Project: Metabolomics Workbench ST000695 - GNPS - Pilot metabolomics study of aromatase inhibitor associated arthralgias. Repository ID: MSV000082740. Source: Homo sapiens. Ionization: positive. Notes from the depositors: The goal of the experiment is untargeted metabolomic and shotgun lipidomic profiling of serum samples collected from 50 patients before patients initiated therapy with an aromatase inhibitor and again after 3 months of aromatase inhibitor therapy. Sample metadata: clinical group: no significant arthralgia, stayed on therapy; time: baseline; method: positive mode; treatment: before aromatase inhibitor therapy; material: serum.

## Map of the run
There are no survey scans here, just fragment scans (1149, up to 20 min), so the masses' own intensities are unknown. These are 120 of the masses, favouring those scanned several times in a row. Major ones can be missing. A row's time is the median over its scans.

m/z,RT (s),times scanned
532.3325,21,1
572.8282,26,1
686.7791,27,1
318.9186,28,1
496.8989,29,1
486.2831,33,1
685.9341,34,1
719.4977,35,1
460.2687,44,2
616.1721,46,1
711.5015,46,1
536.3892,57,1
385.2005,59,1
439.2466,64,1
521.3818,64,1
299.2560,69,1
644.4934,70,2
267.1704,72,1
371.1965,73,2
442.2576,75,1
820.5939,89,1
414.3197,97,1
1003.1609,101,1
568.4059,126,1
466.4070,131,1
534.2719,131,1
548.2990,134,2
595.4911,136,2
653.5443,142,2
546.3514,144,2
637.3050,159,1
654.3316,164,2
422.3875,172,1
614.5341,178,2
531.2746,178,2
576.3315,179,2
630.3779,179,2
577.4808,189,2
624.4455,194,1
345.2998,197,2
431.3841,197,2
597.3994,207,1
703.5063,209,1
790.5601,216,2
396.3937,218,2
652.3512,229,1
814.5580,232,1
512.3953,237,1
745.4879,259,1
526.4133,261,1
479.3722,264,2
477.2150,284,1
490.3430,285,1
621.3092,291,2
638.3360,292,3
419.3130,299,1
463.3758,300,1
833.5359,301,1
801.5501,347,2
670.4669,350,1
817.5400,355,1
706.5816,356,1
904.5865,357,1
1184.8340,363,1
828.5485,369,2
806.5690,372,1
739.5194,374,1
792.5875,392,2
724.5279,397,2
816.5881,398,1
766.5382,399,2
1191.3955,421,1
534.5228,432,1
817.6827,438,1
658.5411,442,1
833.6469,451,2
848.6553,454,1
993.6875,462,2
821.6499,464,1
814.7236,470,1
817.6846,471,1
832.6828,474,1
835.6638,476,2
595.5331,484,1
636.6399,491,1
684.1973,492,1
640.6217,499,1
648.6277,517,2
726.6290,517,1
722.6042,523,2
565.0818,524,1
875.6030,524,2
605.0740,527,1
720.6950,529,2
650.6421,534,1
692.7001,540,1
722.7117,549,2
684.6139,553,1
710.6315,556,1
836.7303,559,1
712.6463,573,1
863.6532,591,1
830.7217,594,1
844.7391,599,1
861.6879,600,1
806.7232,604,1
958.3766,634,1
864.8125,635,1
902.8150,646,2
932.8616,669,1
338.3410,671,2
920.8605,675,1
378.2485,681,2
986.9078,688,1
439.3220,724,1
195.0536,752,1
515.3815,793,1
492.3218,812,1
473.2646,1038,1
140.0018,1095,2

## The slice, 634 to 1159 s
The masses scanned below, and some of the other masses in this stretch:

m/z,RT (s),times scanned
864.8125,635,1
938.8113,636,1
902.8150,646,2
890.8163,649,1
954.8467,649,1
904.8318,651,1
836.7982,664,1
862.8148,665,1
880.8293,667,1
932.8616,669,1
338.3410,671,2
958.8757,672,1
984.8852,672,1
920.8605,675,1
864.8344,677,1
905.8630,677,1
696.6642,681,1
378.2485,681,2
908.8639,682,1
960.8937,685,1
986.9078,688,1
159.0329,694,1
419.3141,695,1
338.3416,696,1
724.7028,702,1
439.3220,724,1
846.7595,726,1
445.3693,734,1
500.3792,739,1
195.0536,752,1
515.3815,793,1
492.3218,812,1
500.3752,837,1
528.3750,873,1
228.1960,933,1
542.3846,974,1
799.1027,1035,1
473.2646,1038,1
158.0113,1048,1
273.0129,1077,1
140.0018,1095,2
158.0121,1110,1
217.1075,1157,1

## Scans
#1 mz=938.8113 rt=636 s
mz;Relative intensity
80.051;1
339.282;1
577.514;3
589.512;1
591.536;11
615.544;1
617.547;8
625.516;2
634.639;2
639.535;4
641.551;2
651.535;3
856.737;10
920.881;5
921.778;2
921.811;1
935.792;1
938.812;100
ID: Composition C60H108NO6+; not identified further. Confidence 0.99.
Peaks:
  591.536 = C38H71O4+
  625.516 = C41H69O4+
  634.639 = C46H82+•
  639.535 = C42H71O4+
  641.551 = C42H73O4+
  651.535 = C43H71O4+
  856.737 = C54H98NO6+
  921.811 = C60H107NO5+•
  938.812 = C60H108NO6+ (precursor)

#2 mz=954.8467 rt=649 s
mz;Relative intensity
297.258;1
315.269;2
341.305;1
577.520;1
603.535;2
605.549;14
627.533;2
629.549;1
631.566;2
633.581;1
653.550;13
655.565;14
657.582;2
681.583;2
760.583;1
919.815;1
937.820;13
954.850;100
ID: triacylglycerol; TG 58:5; C61H108O6; [M+NH4]+.
Peaks:
  297.258 = C22H33+
  315.269 = C22H35O+
  341.305 = C21H41O3+
  577.520 = C37H69O4+
  603.535 = C39H71O4+
  605.549 = C39H73O4+
  627.533 = C41H71O4+
  629.549 = C41H73O4+
  631.566 = C41H75O4+
  633.581 = C41H77O4+
  653.550 = C43H73O4+
  655.565 = C43H75O4+
  657.582 = C43H77O4+
  681.583 = C45H77O4+
  919.815 = C61H107O5+
  937.820 = C61H109O6+
  954.850 = C61H112NO6+ (precursor)

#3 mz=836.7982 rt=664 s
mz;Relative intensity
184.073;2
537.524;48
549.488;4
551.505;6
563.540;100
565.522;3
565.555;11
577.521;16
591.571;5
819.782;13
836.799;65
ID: TG O-50:1, C53H102O5, [M+NH4]+ (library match).
Peaks:
  537.524 = C35H69O3+
  551.505 = C35H67O4+
  563.540 = C37H71O3+
  565.555 = C37H73O3+
  819.782 = C53H103O5+
  836.799 = C53H106NO5+ (precursor)

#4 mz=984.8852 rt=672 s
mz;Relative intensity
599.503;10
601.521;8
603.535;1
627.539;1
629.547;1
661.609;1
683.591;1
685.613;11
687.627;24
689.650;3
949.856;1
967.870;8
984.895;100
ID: Likely formula C63H114O6 ([M+NH4]+, ion C63H118NO6+). Confidence 1.00.
Peaks:
  599.503 = C39H67O4+
  601.521 = C39H69O4+
  603.535 = C39H71O4+
  627.539 = C41H71O4+
  685.613 = C45H81O4+
  687.627 = C45H83O4+
  689.650 = C45H85O4+
  967.870 = C63H115O6+
  984.895 = C63H118NO6+ (precursor)

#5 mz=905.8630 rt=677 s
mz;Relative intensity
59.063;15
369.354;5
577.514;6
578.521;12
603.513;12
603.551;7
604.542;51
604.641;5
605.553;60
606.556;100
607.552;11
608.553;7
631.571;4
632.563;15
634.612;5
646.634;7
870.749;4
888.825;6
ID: Composition C57H113N2O5+; not identified further. Another ion of the same compound would help confirm this. Confidence 0.96.
Peaks:
  369.354 = C27H45+
  604.542 = C39H72O4+•
  604.641 = C41H82NO+
  605.553 = C39H73O4+
  634.612 = C41H80NO3+

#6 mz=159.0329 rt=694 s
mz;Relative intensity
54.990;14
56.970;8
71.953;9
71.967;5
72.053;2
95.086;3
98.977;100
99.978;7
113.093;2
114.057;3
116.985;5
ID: Reads as inorganic or metal-containing ion. Confidence 0.80.

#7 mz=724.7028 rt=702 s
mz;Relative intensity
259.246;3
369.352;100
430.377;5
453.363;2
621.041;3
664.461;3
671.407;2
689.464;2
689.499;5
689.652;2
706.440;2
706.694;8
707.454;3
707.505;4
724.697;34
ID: Tentative formulas, best first: C48H90N3O+, score 0.09. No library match.

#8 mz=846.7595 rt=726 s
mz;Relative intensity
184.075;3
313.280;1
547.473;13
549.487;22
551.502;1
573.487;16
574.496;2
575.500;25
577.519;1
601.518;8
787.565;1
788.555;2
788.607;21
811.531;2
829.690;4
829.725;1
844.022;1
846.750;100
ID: Best ion formula, uncertain: C53H100NO6+. A better scan would help confirm this. Confidence 0.82.
Peaks:
  184.075 = C12H10NO+
  547.473 = C35H63O4+
  549.487 = C35H65O4+
  551.502 = C35H67O4+
  573.487 = C37H65O4+
  577.519 = C37H69O4+
  601.518 = C39H69O4+
  829.725 = C53H97O6+
  846.750 = C53H100NO6+ (precursor)

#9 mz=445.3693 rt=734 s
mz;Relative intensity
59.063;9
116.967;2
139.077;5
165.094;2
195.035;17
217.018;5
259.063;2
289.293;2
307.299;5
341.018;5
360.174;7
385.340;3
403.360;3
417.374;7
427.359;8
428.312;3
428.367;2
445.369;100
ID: Best ion formula, uncertain: C29H49O3+. The call may need more than this one scan.

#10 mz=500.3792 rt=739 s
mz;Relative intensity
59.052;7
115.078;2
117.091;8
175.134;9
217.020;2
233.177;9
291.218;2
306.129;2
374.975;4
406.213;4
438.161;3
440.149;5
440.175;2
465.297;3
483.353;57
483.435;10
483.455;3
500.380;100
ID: Losses from the precursor: NH3 to 483.353. Formula: undetermined. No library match.

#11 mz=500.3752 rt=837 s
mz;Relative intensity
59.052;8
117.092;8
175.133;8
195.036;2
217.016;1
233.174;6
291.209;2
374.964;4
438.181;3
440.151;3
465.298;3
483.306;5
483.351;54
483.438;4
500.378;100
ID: Losses from the precursor: NH3 to 483.351. Tentative formulas, best first: C31H50NO4+, score 0.21. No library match.

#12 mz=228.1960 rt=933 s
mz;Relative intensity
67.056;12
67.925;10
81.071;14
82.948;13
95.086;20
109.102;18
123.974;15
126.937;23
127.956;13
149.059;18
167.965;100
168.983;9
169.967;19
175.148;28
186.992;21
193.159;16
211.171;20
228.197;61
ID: Composition C13H26NO2+; not identified further.

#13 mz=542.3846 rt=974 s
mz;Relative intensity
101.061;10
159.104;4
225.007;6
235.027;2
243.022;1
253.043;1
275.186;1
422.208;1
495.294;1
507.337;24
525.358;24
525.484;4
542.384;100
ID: Losses from the precursor: NH3 to 525.358. Tentative formulas, best first: C33H52NO5+, score 0.56. If right, neutral C33H48O5, [M+NH4]+. Assuming C33H52NO5+: assigned ions: 525.358 C33H49O5+, 275.186 C14H27O5+, 101.061 C5H9O2+. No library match.

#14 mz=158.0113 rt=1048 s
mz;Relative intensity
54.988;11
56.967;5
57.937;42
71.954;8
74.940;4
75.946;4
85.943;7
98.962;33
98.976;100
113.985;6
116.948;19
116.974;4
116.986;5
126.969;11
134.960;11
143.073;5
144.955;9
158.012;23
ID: Reads as inorganic or metal-containing ion. Confidence 0.80.

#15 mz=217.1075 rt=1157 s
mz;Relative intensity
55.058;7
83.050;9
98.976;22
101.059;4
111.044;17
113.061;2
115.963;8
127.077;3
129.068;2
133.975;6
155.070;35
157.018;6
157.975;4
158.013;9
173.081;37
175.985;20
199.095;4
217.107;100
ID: Likely Lactone G (AA-DEG), O=C1CCCCC(=O)OCCOCCO1 or a close isomer (C10H16O5, [M+H]+). Confidence 0.81.
Peaks:
  83.050 = C5H7O+
  111.044 = C6H7O2+
  155.070 = C8H11O3+
  173.081 = C8H13O4+
  217.107 = C10H17O5+ (precursor)
Ranked candidates:
  Lactone G (AA-DEG), O=C1CCCCC(=O)OCCOCCO1 as [M+H]+ (34%)
  bis(2-hydroxyethyl) hexanedioate, O=C(CCCCC(=O)OCCO)OCCO as [M+H-H2O]+ (7%)
  other (59%)

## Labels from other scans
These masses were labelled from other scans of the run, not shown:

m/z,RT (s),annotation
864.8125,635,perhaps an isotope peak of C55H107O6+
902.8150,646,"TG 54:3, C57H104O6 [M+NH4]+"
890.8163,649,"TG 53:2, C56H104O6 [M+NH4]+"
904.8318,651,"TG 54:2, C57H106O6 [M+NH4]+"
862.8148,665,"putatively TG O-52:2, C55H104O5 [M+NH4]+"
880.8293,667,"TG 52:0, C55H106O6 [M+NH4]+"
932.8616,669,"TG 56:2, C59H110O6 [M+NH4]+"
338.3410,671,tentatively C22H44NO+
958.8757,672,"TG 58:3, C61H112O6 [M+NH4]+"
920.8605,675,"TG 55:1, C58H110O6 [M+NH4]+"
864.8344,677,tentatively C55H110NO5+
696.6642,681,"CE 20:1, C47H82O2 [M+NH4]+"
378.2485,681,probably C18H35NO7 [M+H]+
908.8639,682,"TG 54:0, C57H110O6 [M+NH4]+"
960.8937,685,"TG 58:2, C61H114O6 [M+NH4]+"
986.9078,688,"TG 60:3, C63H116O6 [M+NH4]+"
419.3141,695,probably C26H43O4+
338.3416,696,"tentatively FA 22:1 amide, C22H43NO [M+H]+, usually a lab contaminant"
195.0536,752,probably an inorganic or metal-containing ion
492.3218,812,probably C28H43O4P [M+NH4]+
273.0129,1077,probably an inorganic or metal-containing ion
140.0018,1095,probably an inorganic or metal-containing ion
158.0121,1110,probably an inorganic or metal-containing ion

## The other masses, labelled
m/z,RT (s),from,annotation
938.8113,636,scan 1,C60H108NO6+
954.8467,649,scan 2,"TG 58:5, C61H108O6 [M+NH4]+"
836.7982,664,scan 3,"putatively TG O-50:1, C53H102O5 [M+NH4]+"
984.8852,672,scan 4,probably C63H114O6 [M+NH4]+
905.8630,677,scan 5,probably C57H113N2O5+
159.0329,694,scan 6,probably an inorganic or metal-containing ion
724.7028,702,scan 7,not assigned
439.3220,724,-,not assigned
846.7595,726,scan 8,tentatively C53H100NO6+
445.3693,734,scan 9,tentatively C29H49O3+
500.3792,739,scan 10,not assigned
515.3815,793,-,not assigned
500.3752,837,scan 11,not assigned
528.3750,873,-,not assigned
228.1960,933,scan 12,probably C13H26NO2+
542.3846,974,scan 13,not assigned
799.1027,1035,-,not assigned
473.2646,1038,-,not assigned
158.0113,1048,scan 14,probably an inorganic or metal-containing ion
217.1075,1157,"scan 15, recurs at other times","likely Lactone G (AA-DEG) or an isomer, C10H16O5 [M+H]+, usually a lab contaminant (perhaps background, or a peak's tail)"